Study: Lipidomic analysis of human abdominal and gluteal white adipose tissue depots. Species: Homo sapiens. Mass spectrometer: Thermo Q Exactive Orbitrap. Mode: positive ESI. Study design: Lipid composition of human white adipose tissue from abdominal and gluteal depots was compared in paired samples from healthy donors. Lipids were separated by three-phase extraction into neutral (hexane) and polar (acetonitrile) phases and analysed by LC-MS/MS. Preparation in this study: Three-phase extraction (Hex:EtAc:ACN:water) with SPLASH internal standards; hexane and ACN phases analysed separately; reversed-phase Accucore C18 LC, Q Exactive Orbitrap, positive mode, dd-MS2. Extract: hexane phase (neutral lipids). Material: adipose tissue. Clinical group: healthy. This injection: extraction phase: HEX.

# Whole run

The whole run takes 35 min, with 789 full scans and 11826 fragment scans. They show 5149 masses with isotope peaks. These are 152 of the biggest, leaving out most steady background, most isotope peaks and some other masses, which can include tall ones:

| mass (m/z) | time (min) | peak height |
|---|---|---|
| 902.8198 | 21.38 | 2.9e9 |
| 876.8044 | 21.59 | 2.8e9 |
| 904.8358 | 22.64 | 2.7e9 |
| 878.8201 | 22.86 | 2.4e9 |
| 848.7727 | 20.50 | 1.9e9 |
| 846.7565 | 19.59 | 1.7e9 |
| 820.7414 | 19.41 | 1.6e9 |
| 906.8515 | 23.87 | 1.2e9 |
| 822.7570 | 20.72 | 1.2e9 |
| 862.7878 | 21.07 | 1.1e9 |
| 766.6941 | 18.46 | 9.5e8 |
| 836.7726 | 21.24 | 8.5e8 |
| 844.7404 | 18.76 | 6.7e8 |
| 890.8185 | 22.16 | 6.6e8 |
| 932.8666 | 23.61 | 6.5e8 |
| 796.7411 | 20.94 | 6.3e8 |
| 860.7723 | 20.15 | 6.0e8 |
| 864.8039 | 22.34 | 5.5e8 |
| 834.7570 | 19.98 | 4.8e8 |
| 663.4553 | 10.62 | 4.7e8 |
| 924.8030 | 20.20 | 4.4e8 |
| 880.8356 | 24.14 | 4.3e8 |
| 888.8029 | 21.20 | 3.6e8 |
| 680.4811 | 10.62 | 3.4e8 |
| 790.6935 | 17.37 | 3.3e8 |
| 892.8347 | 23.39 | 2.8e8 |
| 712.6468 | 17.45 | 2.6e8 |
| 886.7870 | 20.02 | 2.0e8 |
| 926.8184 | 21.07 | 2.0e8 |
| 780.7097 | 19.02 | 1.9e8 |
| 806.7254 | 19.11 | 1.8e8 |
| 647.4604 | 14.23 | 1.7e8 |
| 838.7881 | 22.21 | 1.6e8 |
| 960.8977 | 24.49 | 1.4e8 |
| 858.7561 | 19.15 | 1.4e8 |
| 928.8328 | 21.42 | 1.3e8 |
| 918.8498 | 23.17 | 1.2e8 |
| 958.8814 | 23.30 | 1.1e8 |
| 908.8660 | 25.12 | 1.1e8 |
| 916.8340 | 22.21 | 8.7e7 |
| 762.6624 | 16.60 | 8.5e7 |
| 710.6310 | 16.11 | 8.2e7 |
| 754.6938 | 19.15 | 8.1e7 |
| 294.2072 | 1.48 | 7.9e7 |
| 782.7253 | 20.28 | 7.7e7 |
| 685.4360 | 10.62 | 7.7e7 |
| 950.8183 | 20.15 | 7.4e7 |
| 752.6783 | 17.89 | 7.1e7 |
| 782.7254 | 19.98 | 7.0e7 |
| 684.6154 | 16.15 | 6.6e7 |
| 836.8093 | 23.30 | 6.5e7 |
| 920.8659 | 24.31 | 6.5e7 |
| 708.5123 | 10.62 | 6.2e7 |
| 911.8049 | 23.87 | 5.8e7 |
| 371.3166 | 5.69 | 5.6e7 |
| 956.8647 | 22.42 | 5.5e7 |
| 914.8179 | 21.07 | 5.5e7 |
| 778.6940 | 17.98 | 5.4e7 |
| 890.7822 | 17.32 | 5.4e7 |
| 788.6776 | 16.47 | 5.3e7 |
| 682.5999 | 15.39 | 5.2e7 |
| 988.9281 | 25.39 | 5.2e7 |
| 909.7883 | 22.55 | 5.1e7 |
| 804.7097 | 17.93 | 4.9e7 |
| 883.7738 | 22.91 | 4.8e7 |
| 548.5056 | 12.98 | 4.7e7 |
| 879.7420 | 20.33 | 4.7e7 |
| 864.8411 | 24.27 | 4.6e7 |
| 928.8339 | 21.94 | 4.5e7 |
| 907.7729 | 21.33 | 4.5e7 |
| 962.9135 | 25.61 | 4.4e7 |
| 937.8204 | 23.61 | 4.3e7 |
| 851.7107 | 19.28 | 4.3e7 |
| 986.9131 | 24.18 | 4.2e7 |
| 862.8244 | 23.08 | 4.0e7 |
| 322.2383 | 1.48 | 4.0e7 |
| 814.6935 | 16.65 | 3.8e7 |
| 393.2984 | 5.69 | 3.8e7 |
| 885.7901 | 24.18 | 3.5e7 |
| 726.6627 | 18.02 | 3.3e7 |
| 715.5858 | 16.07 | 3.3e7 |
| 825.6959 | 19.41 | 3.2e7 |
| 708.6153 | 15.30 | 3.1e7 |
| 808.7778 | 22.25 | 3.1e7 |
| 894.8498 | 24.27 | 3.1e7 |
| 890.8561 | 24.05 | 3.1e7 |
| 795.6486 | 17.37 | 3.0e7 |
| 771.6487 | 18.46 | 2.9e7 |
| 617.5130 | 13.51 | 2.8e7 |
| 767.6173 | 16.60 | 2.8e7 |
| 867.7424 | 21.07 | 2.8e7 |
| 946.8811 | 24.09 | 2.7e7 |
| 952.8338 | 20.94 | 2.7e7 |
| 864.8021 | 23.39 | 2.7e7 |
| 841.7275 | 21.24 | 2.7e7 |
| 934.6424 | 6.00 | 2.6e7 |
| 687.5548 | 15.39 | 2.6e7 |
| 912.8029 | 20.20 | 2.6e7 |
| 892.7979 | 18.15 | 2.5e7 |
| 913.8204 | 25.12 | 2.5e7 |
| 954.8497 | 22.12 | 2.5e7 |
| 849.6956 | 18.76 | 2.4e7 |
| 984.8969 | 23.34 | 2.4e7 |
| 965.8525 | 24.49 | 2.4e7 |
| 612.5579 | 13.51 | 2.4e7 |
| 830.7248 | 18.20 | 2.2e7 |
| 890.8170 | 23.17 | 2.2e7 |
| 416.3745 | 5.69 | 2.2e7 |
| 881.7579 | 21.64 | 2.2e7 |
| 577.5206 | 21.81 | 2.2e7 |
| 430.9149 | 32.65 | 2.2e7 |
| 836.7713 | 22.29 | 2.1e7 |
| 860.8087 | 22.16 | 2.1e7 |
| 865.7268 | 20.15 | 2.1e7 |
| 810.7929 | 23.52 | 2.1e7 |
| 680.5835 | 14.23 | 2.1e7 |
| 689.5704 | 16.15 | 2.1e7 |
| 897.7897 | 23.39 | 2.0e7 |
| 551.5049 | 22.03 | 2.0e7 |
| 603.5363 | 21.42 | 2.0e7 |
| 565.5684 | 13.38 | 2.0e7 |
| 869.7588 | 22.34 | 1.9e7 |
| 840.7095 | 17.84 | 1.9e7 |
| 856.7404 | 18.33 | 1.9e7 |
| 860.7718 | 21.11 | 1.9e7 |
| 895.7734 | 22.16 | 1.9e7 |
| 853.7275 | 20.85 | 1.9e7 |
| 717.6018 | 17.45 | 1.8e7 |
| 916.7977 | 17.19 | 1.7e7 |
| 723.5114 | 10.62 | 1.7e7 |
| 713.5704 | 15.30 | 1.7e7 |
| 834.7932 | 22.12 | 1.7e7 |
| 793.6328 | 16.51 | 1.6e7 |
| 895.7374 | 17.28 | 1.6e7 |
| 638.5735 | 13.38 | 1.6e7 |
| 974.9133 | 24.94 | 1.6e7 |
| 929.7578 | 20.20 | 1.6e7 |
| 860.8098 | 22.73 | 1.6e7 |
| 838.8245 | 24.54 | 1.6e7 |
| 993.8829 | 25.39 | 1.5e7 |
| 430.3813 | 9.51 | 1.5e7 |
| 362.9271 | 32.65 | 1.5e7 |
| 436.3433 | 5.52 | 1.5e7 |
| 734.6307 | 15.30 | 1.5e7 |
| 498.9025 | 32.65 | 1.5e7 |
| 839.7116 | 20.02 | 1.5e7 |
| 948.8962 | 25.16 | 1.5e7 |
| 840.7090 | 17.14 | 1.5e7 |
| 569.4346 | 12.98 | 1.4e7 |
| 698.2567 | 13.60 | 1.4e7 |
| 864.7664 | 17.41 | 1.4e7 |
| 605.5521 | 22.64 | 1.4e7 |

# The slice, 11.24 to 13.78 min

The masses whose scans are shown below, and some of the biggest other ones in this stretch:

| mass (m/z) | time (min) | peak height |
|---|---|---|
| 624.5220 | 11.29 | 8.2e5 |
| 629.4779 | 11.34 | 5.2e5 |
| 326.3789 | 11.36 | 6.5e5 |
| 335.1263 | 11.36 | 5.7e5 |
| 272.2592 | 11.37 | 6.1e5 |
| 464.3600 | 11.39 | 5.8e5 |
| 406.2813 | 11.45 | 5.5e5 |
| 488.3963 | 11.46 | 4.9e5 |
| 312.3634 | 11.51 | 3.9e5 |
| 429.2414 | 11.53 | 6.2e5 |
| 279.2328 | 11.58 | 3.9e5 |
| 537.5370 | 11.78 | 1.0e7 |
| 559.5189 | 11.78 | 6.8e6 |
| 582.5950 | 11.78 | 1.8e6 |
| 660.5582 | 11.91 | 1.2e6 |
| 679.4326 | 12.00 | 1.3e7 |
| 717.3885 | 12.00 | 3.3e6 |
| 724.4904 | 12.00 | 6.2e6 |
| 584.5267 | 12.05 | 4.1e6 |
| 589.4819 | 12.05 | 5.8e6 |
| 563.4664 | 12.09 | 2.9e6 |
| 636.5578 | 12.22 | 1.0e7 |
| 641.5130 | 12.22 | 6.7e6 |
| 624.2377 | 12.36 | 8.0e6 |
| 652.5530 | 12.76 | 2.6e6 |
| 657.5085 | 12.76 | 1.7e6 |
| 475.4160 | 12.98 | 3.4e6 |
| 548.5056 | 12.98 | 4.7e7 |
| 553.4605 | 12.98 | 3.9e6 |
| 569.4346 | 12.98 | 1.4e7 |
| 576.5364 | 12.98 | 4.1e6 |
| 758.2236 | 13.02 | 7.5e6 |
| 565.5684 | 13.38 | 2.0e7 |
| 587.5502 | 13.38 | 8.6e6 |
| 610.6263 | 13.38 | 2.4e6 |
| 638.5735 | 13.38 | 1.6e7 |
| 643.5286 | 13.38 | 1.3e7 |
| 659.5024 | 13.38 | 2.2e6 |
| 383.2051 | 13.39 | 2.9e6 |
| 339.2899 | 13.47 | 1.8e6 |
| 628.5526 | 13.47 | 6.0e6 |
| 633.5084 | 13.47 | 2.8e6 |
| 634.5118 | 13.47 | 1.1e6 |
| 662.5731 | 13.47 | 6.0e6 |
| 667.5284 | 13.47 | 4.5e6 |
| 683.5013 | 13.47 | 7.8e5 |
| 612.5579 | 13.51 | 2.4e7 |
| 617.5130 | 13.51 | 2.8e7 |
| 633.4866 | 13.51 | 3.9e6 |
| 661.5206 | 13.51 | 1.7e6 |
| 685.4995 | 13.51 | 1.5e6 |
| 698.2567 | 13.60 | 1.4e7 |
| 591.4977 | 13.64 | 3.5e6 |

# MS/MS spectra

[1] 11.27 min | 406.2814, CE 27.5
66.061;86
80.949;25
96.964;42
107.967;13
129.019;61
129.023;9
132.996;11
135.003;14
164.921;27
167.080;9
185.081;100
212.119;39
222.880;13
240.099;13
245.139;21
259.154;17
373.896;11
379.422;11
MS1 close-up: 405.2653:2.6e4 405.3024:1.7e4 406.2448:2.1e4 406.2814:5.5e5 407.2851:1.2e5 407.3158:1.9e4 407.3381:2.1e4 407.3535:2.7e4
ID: Likely formula C20H36O7 ([M+NH4]+, ion C20H40NO7+). Much of the strong signal is not assigned to this ion.

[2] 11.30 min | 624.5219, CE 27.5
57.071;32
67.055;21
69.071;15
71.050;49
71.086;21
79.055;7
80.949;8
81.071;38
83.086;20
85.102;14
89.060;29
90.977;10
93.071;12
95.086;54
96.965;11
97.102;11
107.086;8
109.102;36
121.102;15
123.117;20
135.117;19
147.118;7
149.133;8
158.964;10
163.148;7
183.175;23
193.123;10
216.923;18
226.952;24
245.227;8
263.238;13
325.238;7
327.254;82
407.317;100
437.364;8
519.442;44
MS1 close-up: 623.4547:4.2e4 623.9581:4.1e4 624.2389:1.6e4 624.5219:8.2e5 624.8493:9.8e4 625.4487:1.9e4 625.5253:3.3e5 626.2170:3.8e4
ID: triacylglycerol; TG 34:2; C37H66O6; [M+NH4]+.
Peak formulas, by exact mass:
  57.071 C4H9+
  67.055 C5H7+
  69.071 C5H9+
  71.050 C4H7O+
  71.086 C5H11+
  79.055 C6H7+
  81.071 C6H9+
  83.086 C6H11+
  85.102 C6H13+
  93.071 C7H9+
  95.086 C7H11+
  97.102 C7H13+
  107.086 C8H11+
  109.102 C8H13+
  147.118 C11H15+
  163.148 C12H19+
  183.175 C12H23O+
  193.123 C12H17O2+
  245.227 C18H29+
  263.238 C18H31O+
  325.238 C19H33O4+
  407.317 C25H43O4+
  437.364 C27H49O4+

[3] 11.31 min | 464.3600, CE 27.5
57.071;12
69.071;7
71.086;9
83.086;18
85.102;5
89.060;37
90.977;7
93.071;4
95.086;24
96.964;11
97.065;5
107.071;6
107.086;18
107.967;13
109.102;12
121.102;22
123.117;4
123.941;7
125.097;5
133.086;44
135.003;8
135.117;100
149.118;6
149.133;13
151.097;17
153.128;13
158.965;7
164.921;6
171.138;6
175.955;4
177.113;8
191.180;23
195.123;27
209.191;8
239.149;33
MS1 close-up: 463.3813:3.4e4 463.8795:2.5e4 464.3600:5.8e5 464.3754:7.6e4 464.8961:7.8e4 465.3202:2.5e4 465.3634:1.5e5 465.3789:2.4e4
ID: Tentative composition C24H50NO7+. The call may need more than this one scan. (p = 0.81).
Candidates for C24H46O7 [M+NH4]+, with the chance of each:
  Tetraethylene glycol di(2-ethylhexanoate), CCCCC(CC)C(=O)OCCOCCOCCOCCOC(=O)C(CC)CCCC 48%
  2-[2-[2-(2-octanoyloxyethoxy)ethoxy]ethoxy]ethyl octanoate, CCCCCCCC(=O)OCCOCCOCCOCCOC(=O)CCCCCCC 3%
  none of these 49%
Peak formulas, by exact mass:
  57.071 C4H9+
  69.071 C5H9+
  71.086 C5H11+
  83.086 C6H11+
  85.102 C6H13+
  93.071 C7H9+
  95.086 C7H11+
  97.065 C6H9O+
  107.071 C4H11O3+
  107.086 C8H11+
  109.102 C8H13+
  125.097 C8H13O+
  151.097 C6H15O4+
  153.128 C10H17O+
  171.138 C10H19O2+
  191.180 C14H23+
  195.123 C8H19O5+
  209.191 C14H25O+
  239.149 C10H23O6+

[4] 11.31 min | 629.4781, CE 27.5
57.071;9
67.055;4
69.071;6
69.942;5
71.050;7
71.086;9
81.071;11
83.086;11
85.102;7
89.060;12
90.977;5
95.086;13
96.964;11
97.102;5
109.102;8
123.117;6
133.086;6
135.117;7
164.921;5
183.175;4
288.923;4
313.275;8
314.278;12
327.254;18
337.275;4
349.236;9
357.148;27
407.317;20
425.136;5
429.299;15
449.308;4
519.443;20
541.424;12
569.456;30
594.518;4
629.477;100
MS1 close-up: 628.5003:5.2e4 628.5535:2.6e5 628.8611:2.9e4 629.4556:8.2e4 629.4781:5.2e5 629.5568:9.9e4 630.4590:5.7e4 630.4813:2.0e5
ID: Appears at about the same time as scan 2, and the two masses fit one molecule, C37H66O6, as [M+NH4]+ there and [M+Na]+ here. So this ion is probably C37H66NaO6+.
Peak formulas, by exact mass:
  57.071 C4H9+
  67.055 C5H7+
  69.071 C5H9+
  71.050 C4H7O+
  71.086 C5H11+
  81.071 C6H9+
  83.086 C6H11+
  85.102 C6H13+
  95.086 C7H11+
  97.102 C7H13+
  109.102 C8H13+
  183.175 C12H23O+
  313.275 C19H37O3+
  327.254 C19H35O4+
  337.275 C21H37O3+
  349.236 C19H34NaO4+
  407.317 C25H43O4+
  429.299 C25H42NaO4+
  519.443 C33H59O4+
  569.456 C35H62NaO4+ (loss of C2H4O2)
  629.477 precursor

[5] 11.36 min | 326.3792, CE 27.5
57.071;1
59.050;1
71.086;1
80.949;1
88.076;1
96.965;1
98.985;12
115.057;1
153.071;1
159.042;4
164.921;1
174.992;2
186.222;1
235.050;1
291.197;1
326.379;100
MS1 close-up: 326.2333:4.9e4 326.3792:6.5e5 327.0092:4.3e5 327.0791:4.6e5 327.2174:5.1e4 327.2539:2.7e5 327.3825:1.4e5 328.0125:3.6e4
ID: Tentative composition C22H48N+.

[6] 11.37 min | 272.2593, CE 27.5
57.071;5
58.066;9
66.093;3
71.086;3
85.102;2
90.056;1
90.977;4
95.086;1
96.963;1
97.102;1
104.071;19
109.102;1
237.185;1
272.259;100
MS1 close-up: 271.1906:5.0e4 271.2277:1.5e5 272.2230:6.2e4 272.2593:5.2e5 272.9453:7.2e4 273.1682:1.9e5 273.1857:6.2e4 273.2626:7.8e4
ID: [M+H]+ of C16H33NO2; a weak lead is 2-(Dodecyldimethylammonio)acetate, CCCCCCCCCCCC[N+](C)(C)CC(=O)[O-] or something close to it. (p = 0.69). Class: Carboxylic acids and derivatives.
Peak formulas, by exact mass:
  57.071 C4H9+
  58.066 C3H8N+
  71.086 C5H11+
  85.102 C6H13+
  90.056 C3H8NO2+
  95.086 C7H11+
  97.102 C7H13+
  104.071 C4H10NO2+
  109.102 C8H13+
  272.259 precursor

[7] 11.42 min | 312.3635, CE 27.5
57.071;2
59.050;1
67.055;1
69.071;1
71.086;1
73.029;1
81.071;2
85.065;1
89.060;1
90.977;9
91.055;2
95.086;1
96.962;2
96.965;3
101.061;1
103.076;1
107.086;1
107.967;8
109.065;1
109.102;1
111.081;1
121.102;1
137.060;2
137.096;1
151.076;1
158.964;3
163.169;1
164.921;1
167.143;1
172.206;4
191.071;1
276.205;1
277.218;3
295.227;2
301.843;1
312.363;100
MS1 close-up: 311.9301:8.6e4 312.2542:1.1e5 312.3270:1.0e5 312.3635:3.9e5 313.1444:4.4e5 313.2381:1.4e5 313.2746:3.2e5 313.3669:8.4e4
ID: Tentative composition C21H46N+. The call may need more than this one scan. The spectrum may be mixed.

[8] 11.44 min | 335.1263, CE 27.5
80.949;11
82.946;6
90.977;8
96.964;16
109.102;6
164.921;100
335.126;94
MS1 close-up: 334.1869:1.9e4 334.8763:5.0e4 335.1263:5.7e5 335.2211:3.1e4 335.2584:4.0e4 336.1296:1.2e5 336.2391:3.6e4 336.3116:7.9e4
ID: The ion is C19H20NaO4+. This ion alone may not settle the call. Much of the strong signal is not assigned to this ion.

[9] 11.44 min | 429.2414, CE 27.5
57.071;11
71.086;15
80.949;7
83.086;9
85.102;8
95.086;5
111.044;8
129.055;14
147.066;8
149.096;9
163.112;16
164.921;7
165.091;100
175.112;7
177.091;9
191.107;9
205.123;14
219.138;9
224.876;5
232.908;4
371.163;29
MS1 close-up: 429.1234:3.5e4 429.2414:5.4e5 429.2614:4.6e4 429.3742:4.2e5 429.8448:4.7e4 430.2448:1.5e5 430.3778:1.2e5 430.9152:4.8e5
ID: [M+K]+ of C24H38O4; best candidate, uncertain: 9'-Carboxy-alpha-chromanol, Cc1c(C)c2c(c(C)c1O)CCC(C)(CCCC(C)CCCC(C)C(=O)O)O2. This scan alone may not settle the call. (p = 0.56) The spectrum may be mixed.
Candidates for C24H38O4 [M+K]+, with the chance of each:
  9'-Carboxy-alpha-chromanol, Cc1c(C)c2c(c(C)c1O)CCC(C)(CCCC(C)CCCC(C)C(=O)O)O2 56%
  none of these 44%
Peak formulas, by exact mass:
  57.071 C4H9+
  71.086 C5H11+
  83.086 C6H11+
  85.102 C6H13+
  95.086 C7H11+
  111.044 C6H7O2+
  129.055 C6H9O3+
  147.066 C6H11O4+
  149.096 C10H13O+
  163.112 C11H15O+
  165.091 C10H13O2+
  175.112 C12H15O+
  177.091 C11H13O2+
  191.107 C12H15O2+
  205.123 C13H17O2+
  219.138 C14H19O2+
  371.163 C20H28KO4+ (loss of C4H10)

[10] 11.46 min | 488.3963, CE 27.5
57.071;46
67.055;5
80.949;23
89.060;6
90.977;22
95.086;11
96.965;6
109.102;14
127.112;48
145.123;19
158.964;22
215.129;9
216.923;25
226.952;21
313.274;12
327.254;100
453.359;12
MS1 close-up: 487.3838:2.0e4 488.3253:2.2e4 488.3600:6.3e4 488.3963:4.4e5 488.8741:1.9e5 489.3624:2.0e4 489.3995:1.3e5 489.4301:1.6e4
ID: The ion is C27H54NO6+.

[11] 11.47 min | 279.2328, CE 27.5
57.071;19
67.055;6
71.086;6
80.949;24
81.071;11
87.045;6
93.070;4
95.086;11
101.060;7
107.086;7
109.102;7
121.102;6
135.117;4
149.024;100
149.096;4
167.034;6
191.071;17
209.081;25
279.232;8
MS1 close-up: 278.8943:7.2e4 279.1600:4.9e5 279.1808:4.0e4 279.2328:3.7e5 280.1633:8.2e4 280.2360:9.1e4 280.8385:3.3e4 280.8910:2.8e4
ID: The ion is C18H31O2+. This ion alone may not settle the call. Much of the strong signal is not assigned to this ion. The spectrum may be mixed.

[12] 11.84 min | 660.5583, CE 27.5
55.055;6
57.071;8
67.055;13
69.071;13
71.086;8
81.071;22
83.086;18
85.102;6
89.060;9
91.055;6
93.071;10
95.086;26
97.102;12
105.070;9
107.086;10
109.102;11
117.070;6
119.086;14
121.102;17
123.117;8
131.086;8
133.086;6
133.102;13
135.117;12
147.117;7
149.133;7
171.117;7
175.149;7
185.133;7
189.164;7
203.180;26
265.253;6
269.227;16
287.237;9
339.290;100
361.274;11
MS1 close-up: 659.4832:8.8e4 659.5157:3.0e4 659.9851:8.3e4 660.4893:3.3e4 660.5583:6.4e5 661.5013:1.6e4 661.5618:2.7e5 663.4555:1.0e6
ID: The ion is C41H74NO5+. (p = 1.00). Class: Glycerolipids.
Peak formulas, by exact mass:
  55.055 C4H7+
  57.071 C4H9+
  67.055 C5H7+
  69.071 C5H9+
  71.086 C5H11+
  81.071 C6H9+
  83.086 C6H11+
  85.102 C6H13+
  91.055 C7H7+
  93.071 C7H9+
  95.086 C7H11+
  97.102 C7H13+
  105.070 C8H9+
  107.086 C8H11+
  109.102 C8H13+
  117.070 C9H9+
  119.086 C9H11+
  131.086 C10H11+
  133.102 C10H13+
  147.117 C11H15+
  171.117 C13H15+
  175.149 C13H19+
  185.133 C14H17+
  189.164 C14H21+
  203.180 C15H23+
  265.253 C18H33O+

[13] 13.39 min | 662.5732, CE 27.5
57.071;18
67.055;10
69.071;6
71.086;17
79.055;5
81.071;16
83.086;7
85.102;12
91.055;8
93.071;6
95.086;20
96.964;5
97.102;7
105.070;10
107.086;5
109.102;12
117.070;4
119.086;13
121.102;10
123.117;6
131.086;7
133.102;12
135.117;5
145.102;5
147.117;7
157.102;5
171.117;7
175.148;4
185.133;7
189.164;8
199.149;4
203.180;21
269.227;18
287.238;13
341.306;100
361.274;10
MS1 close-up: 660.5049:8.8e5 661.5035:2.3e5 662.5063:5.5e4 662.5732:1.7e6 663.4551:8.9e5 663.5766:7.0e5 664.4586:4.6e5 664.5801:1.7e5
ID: Tentative composition C41H76NO5+.
Peak formulas, by exact mass:
  57.071 C4H9+
  67.055 C5H7+
  69.071 C5H9+
  71.086 C5H11+
  79.055 C6H7+
  81.071 C6H9+
  83.086 C6H11+
  85.102 C6H13+
  91.055 C7H7+
  93.071 C7H9+
  95.086 C7H11+
  97.102 C7H13+
  105.070 C8H9+
  107.086 C8H11+
  109.102 C8H13+
  117.070 C9H9+
  119.086 C9H11+
  131.086 C10H11+
  133.102 C10H13+
  145.102 C11H13+
  147.117 C11H15+
  157.102 C12H13+
  171.117 C13H15+
  175.148 C13H19+
  185.133 C14H17+
  189.164 C14H21+
  199.149 C15H19+
  203.180 C15H23+
  269.227 C20H29+
  287.238 C20H31O+

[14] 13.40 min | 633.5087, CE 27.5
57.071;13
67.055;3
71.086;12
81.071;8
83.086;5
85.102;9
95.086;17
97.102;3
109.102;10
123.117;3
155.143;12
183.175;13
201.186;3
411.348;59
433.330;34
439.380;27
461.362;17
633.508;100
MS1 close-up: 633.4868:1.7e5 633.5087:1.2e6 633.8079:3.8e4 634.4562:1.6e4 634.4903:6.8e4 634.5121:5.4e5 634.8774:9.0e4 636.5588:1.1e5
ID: Tentative composition C37H70NaO6+.
Peak formulas, by exact mass:
  57.071 C4H9+
  67.055 C5H7+
  71.086 C5H11+
  81.071 C6H9+
  83.086 C6H11+
  85.102 C6H13+
  95.086 C7H11+
  97.102 C7H13+
  109.102 C8H13+
  155.143 C10H19O+
  183.175 C12H23O+
  201.186 C12H25O2+
  433.330 C25H46NaO4+
  461.362 C27H50NaO4+
  633.508 precursor

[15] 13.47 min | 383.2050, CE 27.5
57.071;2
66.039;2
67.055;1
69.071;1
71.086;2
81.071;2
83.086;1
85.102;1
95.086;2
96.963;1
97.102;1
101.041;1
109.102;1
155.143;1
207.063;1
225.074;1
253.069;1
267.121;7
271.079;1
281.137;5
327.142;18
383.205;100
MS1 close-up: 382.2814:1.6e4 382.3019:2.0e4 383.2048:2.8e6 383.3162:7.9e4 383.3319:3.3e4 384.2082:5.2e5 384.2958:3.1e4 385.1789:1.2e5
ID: The ion is C18H32NaO7+. (p = 1.00). Class: Carboxylic acids and derivatives.
Peak formulas, by exact mass:
  57.071 C4H9+
  67.055 C5H7+
  69.071 C5H9+
  71.086 C5H11+
  81.071 C6H9+
  83.086 C6H11+
  85.102 C6H13+
  95.086 C7H11+
  97.102 C7H13+
  109.102 C8H13+
  155.143 C10H19O+
  207.063 C9H12NaO4+
  225.074 C9H14NaO5+
  253.069 C10H14NaO6+
  267.121 C12H20NaO5+
  281.137 C13H22NaO5+
  383.205 precursor

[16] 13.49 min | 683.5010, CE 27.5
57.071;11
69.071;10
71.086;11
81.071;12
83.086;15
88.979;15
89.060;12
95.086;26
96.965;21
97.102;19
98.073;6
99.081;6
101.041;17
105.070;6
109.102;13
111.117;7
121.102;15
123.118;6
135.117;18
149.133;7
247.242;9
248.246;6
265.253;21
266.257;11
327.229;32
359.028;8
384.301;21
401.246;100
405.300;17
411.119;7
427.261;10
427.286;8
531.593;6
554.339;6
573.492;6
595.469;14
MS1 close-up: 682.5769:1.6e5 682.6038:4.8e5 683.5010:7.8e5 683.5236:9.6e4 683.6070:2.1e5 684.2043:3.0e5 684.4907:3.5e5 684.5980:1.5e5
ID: Appears at about the same time as scan 13, and together they fit one molecule, C41H72O5, as [M+NH4]+ there and [M+K]+ here. Going by this scan only: By mass alone: 111.117 C8H15+, 109.102 C8H13+, 105.070 C8H9+, 99.081 C6H11O+, 97.102 C7H13+, 95.086 C7H11+, 89.060 C4H9O2+, 83.086 C6H11+, 81.071 C6H9+, 71.086 C5H11+, 69.071 C5H9+, 57.071 C4H9+. Formula: undetermined. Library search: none.

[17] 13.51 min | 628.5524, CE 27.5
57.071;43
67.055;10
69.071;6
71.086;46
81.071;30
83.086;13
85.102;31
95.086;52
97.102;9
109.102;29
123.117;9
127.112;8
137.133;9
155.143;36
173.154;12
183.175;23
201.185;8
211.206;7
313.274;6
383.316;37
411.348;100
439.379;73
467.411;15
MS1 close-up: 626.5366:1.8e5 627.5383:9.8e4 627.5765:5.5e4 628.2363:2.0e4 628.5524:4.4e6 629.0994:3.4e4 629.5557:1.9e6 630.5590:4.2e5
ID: triacylglycerol; TG 34:0; C37H70O6; [M+NH4]+.
Peak formulas, by exact mass:
  57.071 C4H9+
  67.055 C5H7+
  69.071 C5H9+
  71.086 C5H11+
  81.071 C6H9+
  83.086 C6H11+
  85.102 C6H13+
  95.086 C7H11+
  97.102 C7H13+
  109.102 C8H13+
  127.112 C8H15O+
  155.143 C10H19O+
  173.154 C10H21O2+
  183.175 C12H23O+
  201.185 C12H25O2+
  211.206 C14H27O+
  411.348 C25H47O4+
  439.379 C27H51O4+
  467.411 C29H55O4+

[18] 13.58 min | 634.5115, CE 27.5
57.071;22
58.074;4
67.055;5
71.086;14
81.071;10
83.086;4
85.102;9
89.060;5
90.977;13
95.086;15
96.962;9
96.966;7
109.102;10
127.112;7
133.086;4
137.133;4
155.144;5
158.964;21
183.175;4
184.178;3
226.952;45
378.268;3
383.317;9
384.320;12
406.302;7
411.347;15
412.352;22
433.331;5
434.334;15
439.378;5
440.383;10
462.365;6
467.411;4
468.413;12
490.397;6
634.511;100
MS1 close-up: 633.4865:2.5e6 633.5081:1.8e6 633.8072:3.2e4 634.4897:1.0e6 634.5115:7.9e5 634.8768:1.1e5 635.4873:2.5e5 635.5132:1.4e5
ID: The ion is C37H70NaO6+. What was isolated is the M+1 isotope of that ion. The spectrum may be mixed.

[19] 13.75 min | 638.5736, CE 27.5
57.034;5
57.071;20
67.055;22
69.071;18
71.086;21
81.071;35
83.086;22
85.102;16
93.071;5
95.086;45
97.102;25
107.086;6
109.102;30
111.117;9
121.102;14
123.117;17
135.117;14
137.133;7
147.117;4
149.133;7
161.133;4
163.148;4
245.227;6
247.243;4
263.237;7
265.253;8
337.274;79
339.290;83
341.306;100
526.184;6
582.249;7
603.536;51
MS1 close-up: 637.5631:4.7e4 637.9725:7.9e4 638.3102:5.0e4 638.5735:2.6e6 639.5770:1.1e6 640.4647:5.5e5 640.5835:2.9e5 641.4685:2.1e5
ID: DG 36:2, C39H72O5, [M+NH4]+; diacylglycerol by its class-specific fragments.
Peak formulas, by exact mass:
  57.034 C3H5O+
  57.071 C4H9+
  67.055 C5H7+
  69.071 C5H9+
  71.086 C5H11+
  81.071 C6H9+
  83.086 C6H11+
  85.102 C6H13+
  93.071 C7H9+
  95.086 C7H11+
  97.102 C7H13+
  107.086 C8H11+
  109.102 C8H13+
  111.117 C8H15+
  147.117 C11H15+
  161.133 C12H17+
  163.148 C12H19+
  245.227 C18H29+
  247.243 C18H31+
  265.253 C18H33O+
  603.536 C39H71O4+ (loss of H2O + NH3)

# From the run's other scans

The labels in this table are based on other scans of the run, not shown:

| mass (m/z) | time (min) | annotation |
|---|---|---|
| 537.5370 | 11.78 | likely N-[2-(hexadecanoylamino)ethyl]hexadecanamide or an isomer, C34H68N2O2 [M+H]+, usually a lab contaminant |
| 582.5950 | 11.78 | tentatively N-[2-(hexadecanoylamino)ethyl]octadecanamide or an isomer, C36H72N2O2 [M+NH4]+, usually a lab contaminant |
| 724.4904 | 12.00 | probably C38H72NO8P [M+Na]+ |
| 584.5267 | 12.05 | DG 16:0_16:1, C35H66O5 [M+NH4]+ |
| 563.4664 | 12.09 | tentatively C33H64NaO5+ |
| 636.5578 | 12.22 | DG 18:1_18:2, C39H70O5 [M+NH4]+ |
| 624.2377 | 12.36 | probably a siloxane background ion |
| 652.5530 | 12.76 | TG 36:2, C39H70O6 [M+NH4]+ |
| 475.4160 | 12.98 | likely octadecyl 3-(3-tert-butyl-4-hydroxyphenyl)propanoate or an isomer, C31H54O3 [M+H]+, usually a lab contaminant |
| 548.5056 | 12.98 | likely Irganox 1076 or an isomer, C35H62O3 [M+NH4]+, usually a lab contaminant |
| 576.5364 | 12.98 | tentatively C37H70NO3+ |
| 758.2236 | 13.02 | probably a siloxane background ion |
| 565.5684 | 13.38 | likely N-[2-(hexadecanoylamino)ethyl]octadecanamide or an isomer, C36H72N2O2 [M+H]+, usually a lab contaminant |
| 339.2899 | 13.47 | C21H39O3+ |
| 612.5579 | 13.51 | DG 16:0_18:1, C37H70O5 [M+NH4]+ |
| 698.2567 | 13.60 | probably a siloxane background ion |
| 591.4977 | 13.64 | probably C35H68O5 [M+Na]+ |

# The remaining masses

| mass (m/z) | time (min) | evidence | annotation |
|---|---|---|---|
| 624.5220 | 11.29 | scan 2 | TG 34:2, C37H66O6 [M+NH4]+ |
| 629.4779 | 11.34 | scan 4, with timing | probably [M+Na]+ of the molecule that gives 624.5220 (TG 34:2) |
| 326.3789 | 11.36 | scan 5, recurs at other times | tentatively C22H48N+ (perhaps background, or a peak's tail) |
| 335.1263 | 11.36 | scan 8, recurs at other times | probably C19H20NaO4+ (the spectrum may be mixed) (perhaps background, or a peak's tail) |
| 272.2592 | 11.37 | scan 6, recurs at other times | tentatively 2-(Dodecyldimethylammonio)acetate or an isomer, C16H33NO2 [M+H]+, usually a lab contaminant (perhaps background, or a peak's tail) |
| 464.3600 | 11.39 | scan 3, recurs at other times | tentatively C24H50NO7+ (perhaps background, or a peak's tail) |
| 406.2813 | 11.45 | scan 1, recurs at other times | probably C20H36O7 [M+NH4]+ (the spectrum may be mixed) (perhaps background, or a peak's tail) |
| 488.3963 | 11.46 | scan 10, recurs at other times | probably C27H54NO6+ (perhaps background, or a peak's tail) |
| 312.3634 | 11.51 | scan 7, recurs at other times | tentatively C21H46N+ (the spectrum may be mixed) (perhaps background, or a peak's tail) |
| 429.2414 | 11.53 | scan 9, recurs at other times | tentatively 9'-Carboxy-alpha-chromanol, C24H38O4 [M+K]+ (the spectrum may be mixed) (perhaps background, or a peak's tail) |
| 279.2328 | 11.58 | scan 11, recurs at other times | probably C18H31O2+ (the spectrum may be mixed) (perhaps background, or a peak's tail) |
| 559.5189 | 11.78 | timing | probably [M+Na]+ of the molecule that gives 537.5370 (likely N-[2-(hexadecanoylamino)ethyl]hexadecanamide or an isomer), usually a lab contaminant |
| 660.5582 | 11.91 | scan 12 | C41H74NO5+ |
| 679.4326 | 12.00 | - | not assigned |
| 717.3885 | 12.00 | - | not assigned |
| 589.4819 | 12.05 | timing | probably [M+Na]+ of the molecule that gives 584.5267 (DG 16:0_16:1) |
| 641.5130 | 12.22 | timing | probably [M+Na]+ of the molecule that gives 636.5578 (DG 18:1_18:2) |
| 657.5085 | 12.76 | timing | probably [M+Na]+ of the molecule that gives 652.5530 (TG 36:2) |
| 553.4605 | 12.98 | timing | probably [M+Na]+ of the molecule that gives 548.5056 (likely Irganox 1076 or an isomer), usually a lab contaminant |
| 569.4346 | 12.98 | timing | probably [M+K]+ of the molecule that gives 548.5056 (likely Irganox 1076 or an isomer), usually a lab contaminant |
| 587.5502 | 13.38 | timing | probably [M+Na]+ of the molecule that gives 565.5684 (likely N-[2-(hexadecanoylamino)ethyl]octadecanamide or an isomer), usually a lab contaminant |
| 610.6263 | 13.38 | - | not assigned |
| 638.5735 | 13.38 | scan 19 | DG 36:2, C39H72O5 [M+NH4]+ |
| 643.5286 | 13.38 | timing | probably [M+Na]+ of the molecule that gives 638.5735 (DG 36:2) |
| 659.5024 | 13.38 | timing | probably [M+K]+ of the molecule that gives 638.5735 (DG 36:2) |
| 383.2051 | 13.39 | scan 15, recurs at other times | C18H32NaO7+ (perhaps background, or a peak's tail) |
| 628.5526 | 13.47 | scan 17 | TG 34:0, C37H70O6 [M+NH4]+ |
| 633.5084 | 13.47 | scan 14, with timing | probably [M+Na]+ of the molecule that gives 628.5526 (TG 34:0) |
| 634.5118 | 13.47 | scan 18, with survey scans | probably an isotope peak of 633.5084 |
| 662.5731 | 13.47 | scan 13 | tentatively C41H76NO5+, which with 667.5284 and 683.5013 fits [M+NH4]+ of C41H72O5 |
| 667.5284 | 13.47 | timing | probably [M+Na]+ of the molecule that gives 662.5731 (tentatively C41H72O5) |
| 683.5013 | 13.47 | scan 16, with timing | probably [M+K]+ of the molecule that gives 662.5731 (tentatively C41H72O5) |
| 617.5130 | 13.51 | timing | probably [M+Na]+ of the molecule that gives 612.5579 (DG 16:0_18:1) |
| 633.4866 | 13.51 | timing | probably [M+K]+ of the molecule that gives 612.5579 (DG 16:0_18:1) |
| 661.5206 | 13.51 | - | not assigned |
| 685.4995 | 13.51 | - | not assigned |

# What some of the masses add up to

- At 11.29 min, 2 masses probably come from one molecule, TG 34:2 (C37H66O6): 624.5220 [M+NH4]+ and 629.4779 [M+Na]+.
- At 11.78 min, 2 masses probably come from one molecule, likely N-[2-(hexadecanoylamino)ethyl]hexadecanamide or an isomer (C34H68N2O2), usually a lab contaminant: 537.5370 [M+H]+ and 559.5189 [M+Na]+.
- At 12.05 min, 2 masses probably come from one molecule, DG 16:0_16:1 (C35H66O5): 584.5267 [M+NH4]+ and 589.4819 [M+Na]+.
- At 12.22 min, 2 masses probably come from one molecule, DG 18:1_18:2 (C39H70O5): 636.5578 [M+NH4]+ and 641.5130 [M+Na]+.
- At 12.76 min, 2 masses probably come from one molecule, TG 36:2 (C39H70O6): 652.5530 [M+NH4]+ and 657.5085 [M+Na]+.
- At 12.98 min, 3 masses probably come from one molecule, likely Irganox 1076 or an isomer (C35H62O3), usually a lab contaminant: 548.5056 [M+NH4]+, 553.4605 [M+Na]+ and 569.4346 [M+K]+.
- At 13.38 min, 3 masses probably come from one molecule, DG 36:2 (C39H72O5): 638.5735 [M+NH4]+, 643.5286 [M+Na]+ and 659.5024 [M+K]+.
- At 13.38 min, 2 masses probably come from one molecule, likely N-[2-(hexadecanoylamino)ethyl]octadecanamide or an isomer (C36H72N2O2), usually a lab contaminant: 565.5684 [M+H]+ and 587.5502 [M+Na]+.
- At 13.47 min, 2 masses probably come from one molecule, TG 34:0 (C37H70O6): 628.5526 [M+NH4]+ and 633.5084 [M+Na]+.
- At 13.47 min, 3 masses probably come from one molecule, C41H72O5: 662.5731 [M+NH4]+, 667.5284 [M+Na]+ and 683.5013 [M+K]+.
- At 13.51 min, 3 masses probably come from one molecule, DG 16:0_18:1 (C37H70O5): 612.5579 [M+NH4]+, 617.5130 [M+Na]+ and 633.4866 [M+K]+.